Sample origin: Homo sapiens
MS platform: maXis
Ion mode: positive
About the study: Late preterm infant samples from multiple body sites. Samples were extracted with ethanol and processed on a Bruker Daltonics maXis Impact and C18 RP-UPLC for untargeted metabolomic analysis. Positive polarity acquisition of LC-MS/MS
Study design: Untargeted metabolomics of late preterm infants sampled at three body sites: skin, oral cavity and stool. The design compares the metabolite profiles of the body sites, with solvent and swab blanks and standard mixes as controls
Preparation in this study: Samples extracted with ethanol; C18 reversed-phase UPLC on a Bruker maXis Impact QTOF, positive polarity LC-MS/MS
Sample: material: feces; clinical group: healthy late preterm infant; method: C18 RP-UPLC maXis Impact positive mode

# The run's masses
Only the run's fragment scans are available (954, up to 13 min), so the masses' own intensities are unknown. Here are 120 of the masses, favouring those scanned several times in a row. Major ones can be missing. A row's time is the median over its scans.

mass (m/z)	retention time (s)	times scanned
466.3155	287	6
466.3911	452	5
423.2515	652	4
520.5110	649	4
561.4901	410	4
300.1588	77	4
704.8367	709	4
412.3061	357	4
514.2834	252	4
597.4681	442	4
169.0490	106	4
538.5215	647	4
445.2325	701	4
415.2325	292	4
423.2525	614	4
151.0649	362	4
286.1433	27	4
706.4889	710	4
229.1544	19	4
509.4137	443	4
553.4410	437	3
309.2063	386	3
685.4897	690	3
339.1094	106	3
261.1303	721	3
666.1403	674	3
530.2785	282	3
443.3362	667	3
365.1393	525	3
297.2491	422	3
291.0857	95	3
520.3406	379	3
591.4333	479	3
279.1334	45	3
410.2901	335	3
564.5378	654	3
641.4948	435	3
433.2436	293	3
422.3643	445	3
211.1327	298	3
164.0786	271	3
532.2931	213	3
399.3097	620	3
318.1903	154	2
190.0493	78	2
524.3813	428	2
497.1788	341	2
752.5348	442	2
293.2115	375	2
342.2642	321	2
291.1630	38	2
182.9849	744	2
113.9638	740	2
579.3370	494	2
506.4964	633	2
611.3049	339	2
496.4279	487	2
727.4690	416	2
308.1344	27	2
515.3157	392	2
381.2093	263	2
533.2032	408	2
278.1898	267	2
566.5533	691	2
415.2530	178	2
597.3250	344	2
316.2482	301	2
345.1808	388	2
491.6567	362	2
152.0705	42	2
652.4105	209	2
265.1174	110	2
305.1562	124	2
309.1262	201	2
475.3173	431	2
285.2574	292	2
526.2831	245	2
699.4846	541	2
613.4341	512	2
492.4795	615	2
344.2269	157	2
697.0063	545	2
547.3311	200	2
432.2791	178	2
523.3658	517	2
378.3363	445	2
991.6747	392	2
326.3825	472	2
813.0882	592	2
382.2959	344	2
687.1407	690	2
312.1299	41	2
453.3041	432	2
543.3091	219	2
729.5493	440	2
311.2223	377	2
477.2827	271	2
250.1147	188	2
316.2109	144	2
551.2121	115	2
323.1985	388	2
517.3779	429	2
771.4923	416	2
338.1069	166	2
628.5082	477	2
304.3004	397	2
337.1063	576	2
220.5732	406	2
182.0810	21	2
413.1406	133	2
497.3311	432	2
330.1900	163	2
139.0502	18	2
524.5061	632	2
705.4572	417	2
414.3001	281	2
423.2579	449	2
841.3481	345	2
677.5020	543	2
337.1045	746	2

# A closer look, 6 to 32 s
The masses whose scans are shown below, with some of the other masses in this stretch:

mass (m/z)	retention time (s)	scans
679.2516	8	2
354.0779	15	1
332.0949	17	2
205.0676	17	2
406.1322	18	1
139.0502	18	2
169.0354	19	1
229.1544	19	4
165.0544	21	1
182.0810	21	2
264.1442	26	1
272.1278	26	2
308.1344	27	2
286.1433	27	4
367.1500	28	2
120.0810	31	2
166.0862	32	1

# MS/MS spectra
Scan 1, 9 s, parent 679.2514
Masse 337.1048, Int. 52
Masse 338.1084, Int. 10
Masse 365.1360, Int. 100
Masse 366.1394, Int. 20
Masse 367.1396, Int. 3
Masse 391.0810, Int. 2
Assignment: Ranked ion formulas (unconfirmed): C40H39O10+ 0.16.

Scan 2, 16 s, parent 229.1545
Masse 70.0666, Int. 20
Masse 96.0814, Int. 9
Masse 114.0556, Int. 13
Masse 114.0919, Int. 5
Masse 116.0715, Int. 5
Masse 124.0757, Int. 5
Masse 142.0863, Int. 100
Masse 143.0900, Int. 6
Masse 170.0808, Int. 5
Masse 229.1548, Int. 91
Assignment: [M]+ of C11H21N2O3; best candidate, uncertain: Tmap, CC(C(=O)N1CCCC1C(=O)[O-])[N+](C)(C)C.
Ranked candidates: Tmap, CC(C(=O)N1CCCC1C(=O)[O-])[N+](C)(C)C as [M]+ 0.68 | C[N+](C)(C)CCC(=O)N1CCCC1C(=O)O as [M]+ (in silico) 0.03 | something else 0.29
Peak assignments: 96.0814 C6H10N+ | 114.0556 C5H8NO2+ | 114.0919 C6H12NO+ | 116.0715 C5H10NO2+ | 124.0757 C7H10NO+ | 142.0863 C7H12NO2+ (C4H9NO lost) | 170.0808 C8H12NO3+ (C3H9N lost) | 229.1548 C11H21N2O3+ precursor

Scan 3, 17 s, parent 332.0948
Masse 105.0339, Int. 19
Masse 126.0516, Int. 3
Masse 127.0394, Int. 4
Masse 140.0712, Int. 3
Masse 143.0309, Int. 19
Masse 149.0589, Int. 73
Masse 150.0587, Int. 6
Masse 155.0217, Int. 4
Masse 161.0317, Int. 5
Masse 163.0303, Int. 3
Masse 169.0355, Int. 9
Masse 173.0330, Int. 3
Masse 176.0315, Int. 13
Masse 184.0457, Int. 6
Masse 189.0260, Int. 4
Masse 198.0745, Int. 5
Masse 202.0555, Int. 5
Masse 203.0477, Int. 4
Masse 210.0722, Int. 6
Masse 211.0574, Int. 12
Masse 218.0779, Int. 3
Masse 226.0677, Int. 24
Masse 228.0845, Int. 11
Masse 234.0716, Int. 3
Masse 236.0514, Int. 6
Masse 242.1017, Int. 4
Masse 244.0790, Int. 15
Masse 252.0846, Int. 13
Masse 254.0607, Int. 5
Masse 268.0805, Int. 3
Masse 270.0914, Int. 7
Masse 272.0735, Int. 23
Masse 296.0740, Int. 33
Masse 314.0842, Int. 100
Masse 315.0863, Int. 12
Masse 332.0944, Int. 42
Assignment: C11H19NNaO9+; most likely C11H19NO9 as [M+Na]+. No structure assigned. Class: Organooxygen compounds.
Ranked candidates for C11H19NO9 [M+Na]+: N-acetylneuraminate, CC(=O)NC1C(O)CC(O)(C(=O)O)OC1C(O)C(O)CO 0.28 | Aceneuramic acid, CC(=O)NC(C(O)CC(=O)C(=O)O)C(O)C(O)C(O)CO 0.10 | CC(=O)N(O)C1C(O)CC(O)(C(=O)O)OC1CC(O)CO 0.08 | CC(=O)NC1CC(O)(C(=O)O)OC(C(O)C(O)CO)C1O 0.07 | CC(=O)NC(O)(CC(=O)C(=O)O)CC(O)C(O)C(O)CO 0.06 | something else 0.41
Peak assignments: 105.0339 C7H5O+ | 127.0394 C6H7O3+ | 143.0309 C4H8NaO4+ | 149.0589 C9H9O2+ | 169.0355 C4H9O7+ | 184.0457 C4H10NO7+ | 202.0555 C4H12NO8+ | 210.0722 C8H13NNaO4+ | 211.0574 C8H12NaO5+ | 226.0677 C8H13NNaO5+ | 228.0845 C8H15NNaO5+ | 244.0790 C8H15NNaO6+ (C3H4O3 lost) | 252.0846 C10H15NNaO5+ (CH4O4 lost) | 272.0735 C9H15NNaO7+ (C2H4O2 lost) | 314.0842 C11H17NNaO8+ (H2O lost) | 332.0944 C11H19NNaO9+ precursor

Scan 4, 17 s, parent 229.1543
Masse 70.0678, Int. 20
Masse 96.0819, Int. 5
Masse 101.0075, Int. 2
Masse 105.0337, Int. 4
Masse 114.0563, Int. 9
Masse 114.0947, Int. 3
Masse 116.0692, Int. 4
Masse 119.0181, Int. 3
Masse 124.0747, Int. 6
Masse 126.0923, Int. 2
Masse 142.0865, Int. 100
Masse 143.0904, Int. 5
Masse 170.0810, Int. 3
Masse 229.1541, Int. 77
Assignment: [M]+ of C11H21N2O3; best candidate, uncertain: Tmap, CC(C(=O)N1CCCC1C(=O)[O-])[N+](C)(C)C.
Ranked candidates: Tmap, CC(C(=O)N1CCCC1C(=O)[O-])[N+](C)(C)C as [M]+ 0.67 | C[N+](C)(C)CCC(=O)N1CCCC1C(=O)O as [M]+ (in silico) 0.03 | something else 0.30
Peak assignments: 96.0819 C6H10N+ | 105.0337 C7H5O+ | 114.0563 C5H8NO2+ | 124.0747 C7H10NO+ | 142.0865 C7H12NO2+ (C4H9NO lost) | 229.1541 C11H21N2O3+ precursor

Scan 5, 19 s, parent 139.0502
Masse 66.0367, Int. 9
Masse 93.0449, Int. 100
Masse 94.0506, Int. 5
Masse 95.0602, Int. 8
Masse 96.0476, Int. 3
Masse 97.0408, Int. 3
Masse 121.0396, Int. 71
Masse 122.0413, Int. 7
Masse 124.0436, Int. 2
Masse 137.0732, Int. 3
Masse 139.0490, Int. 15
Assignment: Level 2: Urocanic acid | C6H6N2O2 | [M+H]+ | O=C(O)C=Cc1c[nH]cn1. Class: Organoheterocyclic compounds / Azoles.
Peak assignments: 93.0449 C5H5N2+ (CH2O2 lost) | 95.0602 C5H7N2+ (CO2 lost) | 97.0408 C4H5N2O+ (C2H2O lost) | 121.0396 C6H5N2O+ (H2O lost) | 139.0490 C6H7N2O2+ precursor

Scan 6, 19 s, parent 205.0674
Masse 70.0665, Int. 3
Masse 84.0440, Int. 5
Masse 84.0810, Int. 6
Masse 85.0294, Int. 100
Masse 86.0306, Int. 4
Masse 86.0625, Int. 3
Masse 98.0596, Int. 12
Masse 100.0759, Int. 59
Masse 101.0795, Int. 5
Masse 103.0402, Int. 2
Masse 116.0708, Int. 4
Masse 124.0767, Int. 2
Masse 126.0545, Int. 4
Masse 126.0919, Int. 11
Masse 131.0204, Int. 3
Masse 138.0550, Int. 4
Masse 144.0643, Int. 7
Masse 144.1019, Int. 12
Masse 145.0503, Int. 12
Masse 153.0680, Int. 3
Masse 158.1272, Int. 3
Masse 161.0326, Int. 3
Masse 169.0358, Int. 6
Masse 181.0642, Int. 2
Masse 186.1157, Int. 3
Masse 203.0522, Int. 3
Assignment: [M+Na]+ of C6H14O6; probably Mannitol, OCC(O)C(O)C(O)C(O)CO or a near isomer. A better scan would help confirm this.
Peak assignments: 85.0294 C4H5O2+ | 145.0503 C6H9O4+

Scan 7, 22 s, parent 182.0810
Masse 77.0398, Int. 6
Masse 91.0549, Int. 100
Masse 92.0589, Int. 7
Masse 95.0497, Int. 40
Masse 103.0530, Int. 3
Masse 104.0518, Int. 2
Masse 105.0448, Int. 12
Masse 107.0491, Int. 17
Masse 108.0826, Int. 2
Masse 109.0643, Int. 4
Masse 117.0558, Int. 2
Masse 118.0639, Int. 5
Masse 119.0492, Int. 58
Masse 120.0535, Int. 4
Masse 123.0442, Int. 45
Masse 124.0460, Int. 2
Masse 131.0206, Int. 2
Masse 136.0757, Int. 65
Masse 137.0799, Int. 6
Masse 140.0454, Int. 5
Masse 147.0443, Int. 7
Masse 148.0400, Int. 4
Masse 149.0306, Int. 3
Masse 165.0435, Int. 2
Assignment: [M+H]+, C9H11NO3, NC(Cc1ccc(O)cc1)C(=O)O, Tyrosine [level 2].
Peak assignments: 77.0398 C6H5+ phenyl | 91.0549 C7H7+ benzyl/tropylium | 95.0497 C6H7O+ (C3H5NO2 lost) | 103.0530 C8H7+ (CH5NO3 lost) | 107.0491 C7H7O+ hydroxybenzyl | 109.0643 C7H9O+ (C2H3NO2 lost) | 117.0558 C5H9O3+ (C4H3N lost) | 118.0639 C8H8N+ (CH2O2 + H2O lost) | 119.0492 C8H7O+ (CH5NO2 lost) | 123.0442 C7H7O2+ (C2H5NO lost) | 136.0757 C8H10NO+ tyrosine immonium | 147.0443 C9H7O2+ (H2O + NH3 lost)

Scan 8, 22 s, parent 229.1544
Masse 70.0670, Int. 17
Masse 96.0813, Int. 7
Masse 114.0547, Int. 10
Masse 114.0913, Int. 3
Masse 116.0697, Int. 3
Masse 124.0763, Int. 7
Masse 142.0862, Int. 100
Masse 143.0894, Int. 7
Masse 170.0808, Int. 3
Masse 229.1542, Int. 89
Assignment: [M]+ of C11H21N2O3; best candidate, uncertain: Tmap, CC(C(=O)N1CCCC1C(=O)[O-])[N+](C)(C)C.
Ranked candidates: Tmap, CC(C(=O)N1CCCC1C(=O)[O-])[N+](C)(C)C as [M]+ 0.69 | C[N+](C)(C)CCC(=O)N1CCCC1C(=O)O as [M]+ (in silico) 0.03 | something else 0.28
Peak assignments: 96.0813 C6H10N+ | 114.0547 C5H8NO2+ | 124.0763 C7H10NO+ | 142.0862 C7H12NO2+ (C4H9NO lost) | 229.1542 C11H21N2O3+ precursor

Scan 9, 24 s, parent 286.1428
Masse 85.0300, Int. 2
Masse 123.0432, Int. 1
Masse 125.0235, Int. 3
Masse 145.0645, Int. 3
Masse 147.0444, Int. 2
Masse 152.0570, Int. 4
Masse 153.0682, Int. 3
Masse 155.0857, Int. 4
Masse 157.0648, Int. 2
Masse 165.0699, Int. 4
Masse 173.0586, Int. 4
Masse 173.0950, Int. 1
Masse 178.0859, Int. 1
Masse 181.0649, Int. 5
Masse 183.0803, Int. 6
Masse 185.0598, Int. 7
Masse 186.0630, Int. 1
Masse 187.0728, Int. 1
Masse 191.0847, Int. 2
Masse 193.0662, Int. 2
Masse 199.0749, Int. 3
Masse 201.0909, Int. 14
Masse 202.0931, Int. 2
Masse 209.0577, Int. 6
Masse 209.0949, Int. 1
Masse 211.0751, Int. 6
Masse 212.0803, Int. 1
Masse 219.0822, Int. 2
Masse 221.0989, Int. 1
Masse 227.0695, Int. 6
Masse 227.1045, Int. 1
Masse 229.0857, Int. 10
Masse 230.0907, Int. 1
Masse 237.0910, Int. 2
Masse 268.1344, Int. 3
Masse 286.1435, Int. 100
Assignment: C17H20NO3+; most likely C17H19NO3 as [M+H]+. No structure assigned. Class: Morphinans.
Peak assignments: 123.0432 C7H7O2+ | 125.0235 C6H5O3+ | 145.0645 C10H9O+ | 147.0444 C9H7O2+ | 155.0857 C12H11+ | 157.0648 C11H9O+ | 165.0699 C13H9+ | 173.0586 C11H9O2+ | 173.0950 C12H13O+ | 178.0859 C10H12NO2+ | 181.0649 C13H9O+ | 183.0803 C13H11O+ | 185.0598 C12H9O2+ | 191.0847 C15H11+ | 193.0662 C14H9O+ | 199.0749 C13H11O2+ (C4H9NO lost) | 201.0909 C13H13O2+ (C4H7NO lost) | 209.0949 C15H13O+ (C2H7NO2 lost) | 211.0751 C14H11O2+ (C3H9NO lost) | 219.0822 C16H11O+ | 227.0695 C14H11O3+ (C3H9N lost) | 229.0857 C14H13O3+ (C3H7N lost) | 237.0910 C16H13O2+ | 268.1344 C17H18NO2+ (H2O lost) | 286.1435 C17H20NO3+ precursor

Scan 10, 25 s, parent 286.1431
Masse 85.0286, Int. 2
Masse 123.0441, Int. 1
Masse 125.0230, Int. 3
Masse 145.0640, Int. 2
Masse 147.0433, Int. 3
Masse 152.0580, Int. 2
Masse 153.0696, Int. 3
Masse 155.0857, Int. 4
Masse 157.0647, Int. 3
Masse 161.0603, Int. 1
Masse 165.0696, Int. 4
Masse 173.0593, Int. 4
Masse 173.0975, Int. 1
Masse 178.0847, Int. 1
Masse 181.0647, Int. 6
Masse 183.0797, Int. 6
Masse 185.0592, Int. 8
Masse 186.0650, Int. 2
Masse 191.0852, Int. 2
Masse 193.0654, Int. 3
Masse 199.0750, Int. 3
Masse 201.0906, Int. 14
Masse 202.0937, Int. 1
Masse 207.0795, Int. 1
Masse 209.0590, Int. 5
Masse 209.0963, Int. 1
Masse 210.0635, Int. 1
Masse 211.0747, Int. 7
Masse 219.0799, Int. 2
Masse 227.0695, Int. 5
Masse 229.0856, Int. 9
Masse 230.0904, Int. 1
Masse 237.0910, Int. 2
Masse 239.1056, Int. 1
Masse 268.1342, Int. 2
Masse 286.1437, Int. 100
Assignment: C17H20NO3+; most likely C17H19NO3 as [M+H]+. No structure assigned. Class: Morphinans.
Peak assignments: 85.0286 C4H5O2+ | 123.0441 C7H7O2+ | 125.0230 C6H5O3+ | 145.0640 C10H9O+ | 147.0433 C9H7O2+ | 153.0696 C12H9+ | 155.0857 C12H11+ | 157.0647 C11H9O+ | 161.0603 C10H9O2+ | 165.0696 C13H9+ | 173.0593 C11H9O2+ | 173.0975 C12H13O+ | 181.0647 C13H9O+ | 183.0797 C13H11O+ | 185.0592 C12H9O2+ | 191.0852 C15H11+ | 193.0654 C14H9O+ | 199.0750 C13H11O2+ (C4H9NO lost) | 201.0906 C13H13O2+ (C4H7NO lost) | 207.0795 C15H11O+ | 209.0590 C14H9O2+ | 209.0963 C15H13O+ (C2H7NO2 lost) | 211.0747 C14H11O2+ (C3H9NO lost) | 219.0799 C16H11O+ | 227.0695 C14H11O3+ (C3H9N lost) | 229.0856 C14H13O3+ (C3H7N lost) | 237.0910 C16H13O2+ | 239.1056 C16H15O2+ (CH5NO lost) | 268.1342 C17H18NO2+ (H2O lost) | 286.1437 C17H20NO3+ precursor

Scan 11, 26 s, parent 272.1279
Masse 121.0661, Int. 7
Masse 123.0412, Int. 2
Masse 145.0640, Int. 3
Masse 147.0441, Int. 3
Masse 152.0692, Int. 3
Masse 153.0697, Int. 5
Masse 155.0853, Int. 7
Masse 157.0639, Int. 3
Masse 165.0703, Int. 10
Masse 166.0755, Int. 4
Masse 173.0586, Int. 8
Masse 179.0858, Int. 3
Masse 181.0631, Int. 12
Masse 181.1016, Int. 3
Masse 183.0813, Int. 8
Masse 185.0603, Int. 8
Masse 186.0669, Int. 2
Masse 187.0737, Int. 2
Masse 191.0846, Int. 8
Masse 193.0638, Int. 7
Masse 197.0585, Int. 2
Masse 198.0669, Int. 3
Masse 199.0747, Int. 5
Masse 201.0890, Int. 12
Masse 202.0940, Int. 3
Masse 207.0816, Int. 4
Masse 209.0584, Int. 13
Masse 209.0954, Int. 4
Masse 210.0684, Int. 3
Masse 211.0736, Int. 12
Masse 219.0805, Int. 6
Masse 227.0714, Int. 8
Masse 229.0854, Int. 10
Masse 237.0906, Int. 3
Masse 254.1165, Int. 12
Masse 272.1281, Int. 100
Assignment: Tentatively Normorphine, Oc1ccc2c3c1OC1C(O)C=CC4C(C2)NCCC341 or a related isomer (C16H17NO3, [M+H]+).
Ranked candidates for C16H17NO3 [M+H]+: Normorphine, Oc1ccc2c3c1OC1C(O)C=CC4C(C2)NCCC341 0.38 | something else 0.62
Peak assignments: 121.0661 C8H9O+ | 145.0640 C10H9O+ | 147.0441 C9H7O2+ | 153.0697 C12H9+ | 155.0853 C12H11+ | 157.0639 C11H9O+ | 165.0703 C13H9+ | 173.0586 C11H9O2+ (C5H9NO lost) | 179.0858 C14H11+ (C2H7NO3 lost) | 181.1016 C14H13+ (C2H5NO3 lost) | 183.0813 C13H11O+ (C3H7NO2 lost) | 185.0603 C12H9O2+ (C4H9NO lost) | 191.0846 C15H11+ | 193.0638 C14H9O+ | 197.0585 C13H9O2+ (C3H9NO lost) | 199.0747 C13H11O2+ (C3H7NO lost) | 207.0816 C15H11O+ | 209.0584 C14H9O2+ | 209.0954 C15H13O+ (CH5NO2 lost) | 211.0736 C14H11O2+ (C2H7NO lost) | 219.0805 C16H11O+ (2 H2O + NH3 lost) | 227.0714 C14H11O3+ (C2H7N lost) | 229.0854 C14H13O3+ (C2H5N lost) | 237.0906 C16H13O2+ (H2O + NH3 lost) | 254.1165 C16H16NO2+ (H2O lost) | 272.1281 C16H18NO3+ precursor

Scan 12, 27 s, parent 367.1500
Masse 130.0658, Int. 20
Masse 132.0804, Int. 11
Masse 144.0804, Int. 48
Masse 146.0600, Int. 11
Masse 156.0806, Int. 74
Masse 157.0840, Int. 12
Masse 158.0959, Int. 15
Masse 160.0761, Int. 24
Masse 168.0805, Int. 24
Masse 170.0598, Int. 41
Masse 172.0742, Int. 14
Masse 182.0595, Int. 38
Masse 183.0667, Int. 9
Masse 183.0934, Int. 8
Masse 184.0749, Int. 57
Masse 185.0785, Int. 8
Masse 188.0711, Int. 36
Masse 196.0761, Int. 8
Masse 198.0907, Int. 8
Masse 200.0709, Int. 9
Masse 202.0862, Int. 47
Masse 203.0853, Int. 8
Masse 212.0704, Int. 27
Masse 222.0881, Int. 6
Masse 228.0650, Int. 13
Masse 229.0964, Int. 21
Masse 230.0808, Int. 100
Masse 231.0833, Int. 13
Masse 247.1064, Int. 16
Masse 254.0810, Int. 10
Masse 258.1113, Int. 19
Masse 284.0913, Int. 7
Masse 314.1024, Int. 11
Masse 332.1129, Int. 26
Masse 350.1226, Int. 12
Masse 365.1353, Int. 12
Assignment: Level 3: C17H22N2O7 | [M+H]+ | 1-beta-D-Glucopyranosyl-L-tryptophan or isomer | NC(Cc1cn(C2OC(CO)C(O)C(O)C2O)c2ccccc12)C(=O)O. Compound class: Nucleosides, nucleotides, and analogues > Nucleoside and nucleotide analogues.
Peak assignments: 130.0658 C9H8N+ | 132.0804 C9H10N+ | 144.0804 C10H10N+ | 146.0600 C9H8NO+ | 156.0806 C11H10N+ | 158.0959 C11H12N+ | 160.0761 C10H10NO+ | 168.0805 C12H10N+ | 170.0598 C11H8NO+ | 182.0595 C12H8NO+ | 184.0749 C12H10NO+ | 188.0711 C11H10NO2+ | 196.0761 C13H10NO+ | 198.0907 C13H12NO+ | 200.0709 C12H10NO2+ | 202.0862 C12H12NO2+ | 229.0964 C13H13N2O2+ | 230.0808 C13H12NO3+ | 258.1113 C15H16NO3+ | 314.1024 C17H16NO5+ (2 H2O + NH3 lost) | 332.1129 C17H18NO6+ (H2O + NH3 lost)

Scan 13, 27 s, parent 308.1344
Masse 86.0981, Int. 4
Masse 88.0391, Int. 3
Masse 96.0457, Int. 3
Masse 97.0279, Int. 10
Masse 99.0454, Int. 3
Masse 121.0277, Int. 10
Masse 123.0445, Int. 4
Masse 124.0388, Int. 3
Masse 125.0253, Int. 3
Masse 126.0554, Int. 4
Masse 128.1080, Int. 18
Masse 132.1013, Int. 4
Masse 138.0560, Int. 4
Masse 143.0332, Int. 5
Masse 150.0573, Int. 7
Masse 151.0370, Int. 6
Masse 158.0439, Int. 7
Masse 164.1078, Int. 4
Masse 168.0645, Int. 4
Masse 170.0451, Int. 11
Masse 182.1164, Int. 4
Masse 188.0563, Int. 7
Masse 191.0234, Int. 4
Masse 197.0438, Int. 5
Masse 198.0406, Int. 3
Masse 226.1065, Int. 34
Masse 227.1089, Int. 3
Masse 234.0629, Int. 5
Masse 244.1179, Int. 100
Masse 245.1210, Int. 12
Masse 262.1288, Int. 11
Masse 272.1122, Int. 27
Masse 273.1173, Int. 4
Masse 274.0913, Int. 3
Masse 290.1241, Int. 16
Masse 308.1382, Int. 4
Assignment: C12H22NO8+; most likely C12H21NO8 as [M+H]+. No structure assigned. Class: Carboxylic acids and derivatives.
Ranked candidates for C12H21NO8 [M+H]+: CC(C)CC(NC(=O)C1OC(O)C(O)C(O)C1O)C(=O)O (in silico) 0.16 | CC(C)CC(NC(=O)C(O)C(O)C(O)C(O)C=O)C(=O)O (in silico) 0.05 | something else 0.79
Peak assignments: 97.0279 C5H5O2+ | 121.0277 C7H5O2+ | 128.1080 C7H14NO+ | 132.1013 C6H14NO2+ | 138.0560 C7H8NO2+ | 143.0332 C6H7O4+ | 158.0439 C6H8NO4+ | 168.0645 C8H10NO3+ | 182.1164 C10H16NO2+ | 188.0563 C7H10NO5+ | 197.0438 C9H9O5+ | 226.1065 C11H16NO4+ | 244.1179 C11H18NO5+ (CH2O2 + H2O lost) | 262.1288 C11H20NO6+ (CH2O2 lost) | 272.1122 C12H18NO6+ (2 H2O lost) | 290.1241 C12H20NO7+ (H2O lost)

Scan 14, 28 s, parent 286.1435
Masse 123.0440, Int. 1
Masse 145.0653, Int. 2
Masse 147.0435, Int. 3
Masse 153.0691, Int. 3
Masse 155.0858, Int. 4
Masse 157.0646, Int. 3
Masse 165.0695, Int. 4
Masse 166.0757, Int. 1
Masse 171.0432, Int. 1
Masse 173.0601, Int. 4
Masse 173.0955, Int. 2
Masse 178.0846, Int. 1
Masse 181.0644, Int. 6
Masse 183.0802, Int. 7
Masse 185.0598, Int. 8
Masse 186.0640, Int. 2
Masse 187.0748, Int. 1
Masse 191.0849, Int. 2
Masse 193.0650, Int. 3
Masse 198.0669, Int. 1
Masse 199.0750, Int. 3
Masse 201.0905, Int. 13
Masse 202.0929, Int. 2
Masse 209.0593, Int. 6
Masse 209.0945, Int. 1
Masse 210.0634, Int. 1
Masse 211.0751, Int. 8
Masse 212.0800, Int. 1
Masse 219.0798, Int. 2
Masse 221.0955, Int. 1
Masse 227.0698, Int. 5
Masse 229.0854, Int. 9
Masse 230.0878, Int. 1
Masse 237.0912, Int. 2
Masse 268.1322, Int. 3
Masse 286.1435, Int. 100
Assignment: C17H20NO3+; most likely C17H19NO3 as [M+H]+. No structure assigned. Class: Morphinans.
Peak assignments: 123.0440 C7H7O2+ | 145.0653 C10H9O+ | 147.0435 C9H7O2+ | 153.0691 C12H9+ | 155.0858 C12H11+ | 157.0646 C11H9O+ | 165.0695 C13H9+ | 171.0432 C11H7O2+ | 173.0601 C11H9O2+ | 173.0955 C12H13O+ | 181.0644 C13H9O+ | 183.0802 C13H11O+ | 185.0598 C12H9O2+ | 187.0748 C12H11O2+ (C5H9NO lost) | 191.0849 C15H11+ | 193.0650 C14H9O+ | 199.0750 C13H11O2+ (C4H9NO lost) | 201.0905 C13H13O2+ (C4H7NO lost) | 209.0593 C14H9O2+ | 209.0945 C15H13O+ (C2H7NO2 lost) | 211.0751 C14H11O2+ (C3H9NO lost) | 219.0798 C16H11O+ | 221.0955 C16H13O+ | 227.0698 C14H11O3+ (C3H9N lost) | 229.0854 C14H13O3+ (C3H7N lost) | 237.0912 C16H13O2+ | 268.1322 C17H18NO2+ (H2O lost) | 286.1435 C17H20NO3+ precursor

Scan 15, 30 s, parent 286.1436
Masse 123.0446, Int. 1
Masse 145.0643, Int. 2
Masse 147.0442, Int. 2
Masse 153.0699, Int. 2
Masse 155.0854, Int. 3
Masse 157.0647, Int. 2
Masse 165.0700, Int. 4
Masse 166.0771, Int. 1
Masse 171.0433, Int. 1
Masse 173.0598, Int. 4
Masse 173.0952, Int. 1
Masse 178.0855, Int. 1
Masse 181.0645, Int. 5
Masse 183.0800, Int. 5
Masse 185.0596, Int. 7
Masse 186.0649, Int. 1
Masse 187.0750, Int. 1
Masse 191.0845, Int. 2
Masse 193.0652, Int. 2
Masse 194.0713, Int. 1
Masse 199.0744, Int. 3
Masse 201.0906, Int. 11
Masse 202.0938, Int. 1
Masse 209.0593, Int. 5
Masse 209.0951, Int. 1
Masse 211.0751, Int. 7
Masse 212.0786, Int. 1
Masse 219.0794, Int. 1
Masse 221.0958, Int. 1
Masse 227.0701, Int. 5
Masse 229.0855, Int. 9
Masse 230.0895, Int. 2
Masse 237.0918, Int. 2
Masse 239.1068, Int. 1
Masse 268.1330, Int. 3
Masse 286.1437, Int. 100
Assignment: C17H20NO3+; most likely C17H19NO3 as [M+H]+. No structure assigned. Class: Morphinans.
Peak assignments: 123.0446 C7H7O2+ | 145.0643 C10H9O+ | 147.0442 C9H7O2+ | 153.0699 C12H9+ | 155.0854 C12H11+ | 157.0647 C11H9O+ | 165.0700 C13H9+ | 171.0433 C11H7O2+ | 173.0598 C11H9O2+ | 173.0952 C12H13O+ | 178.0855 C10H12NO2+ | 181.0645 C13H9O+ | 183.0800 C13H11O+ | 185.0596 C12H9O2+ | 187.0750 C12H11O2+ (C5H9NO lost) | 191.0845 C15H11+ | 193.0652 C14H9O+ | 199.0744 C13H11O2+ (C4H9NO lost) | 201.0906 C13H13O2+ (C4H7NO lost) | 209.0593 C14H9O2+ | 209.0951 C15H13O+ (C2H7NO2 lost) | 211.0751 C14H11O2+ (C3H9NO lost) | 219.0794 C16H11O+ | 221.0958 C16H13O+ | 227.0701 C14H11O3+ (C3H9N lost) | 229.0855 C14H13O3+ (C3H7N lost) | 237.0918 C16H13O2+ | 239.1068 C16H15O2+ (CH5NO lost) | 268.1330 C17H18NO2+ (H2O lost) | 286.1437 C17H20NO3+ precursor

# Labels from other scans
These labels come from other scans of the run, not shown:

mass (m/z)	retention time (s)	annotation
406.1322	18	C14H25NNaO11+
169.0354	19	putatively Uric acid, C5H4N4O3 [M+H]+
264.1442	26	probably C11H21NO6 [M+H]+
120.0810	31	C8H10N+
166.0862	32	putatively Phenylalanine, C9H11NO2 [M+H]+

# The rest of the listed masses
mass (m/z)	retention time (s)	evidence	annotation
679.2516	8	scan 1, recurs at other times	not assigned (perhaps background, or a peak's tail)
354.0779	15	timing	probably [M+2Na-H]+ of the molecule that gives 332.0949 (C11H19NO9)
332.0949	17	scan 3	probably C11H19NO9 [M+Na]+
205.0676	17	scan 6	likely Mannitol or an isomer, C6H14O6 [M+Na]+
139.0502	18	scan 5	putatively Urocanic acid, C6H6N2O2 [M+H]+
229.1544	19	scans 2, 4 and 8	tentatively Tmap, C11H21N2O3 [M]+
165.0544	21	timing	probably [M+H-NH3]+ of the molecule that gives 182.0810 (putatively Tyrosine)
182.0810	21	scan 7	putatively Tyrosine, C9H11NO3 [M+H]+
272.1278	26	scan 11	tentatively Normorphine or an isomer, C16H17NO3 [M+H]+
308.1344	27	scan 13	probably C12H21NO8 [M+H]+
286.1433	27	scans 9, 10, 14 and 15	probably C17H19NO3 [M+H]+
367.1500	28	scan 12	tentatively 1-beta-D-Glucopyranosyl-L-tryptophan or an isomer, C17H22N2O7 [M+H]+

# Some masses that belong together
- At 17 s, 2 masses probably come from one molecule, C11H19NO9: 332.0949 [M+Na]+ and 354.0779 [M+2Na-H]+.
- At 21 s, 2 masses probably come from one molecule, putatively Tyrosine (C9H11NO3): 182.0810 [M+H]+ and 165.0544 [M+H-NH3]+.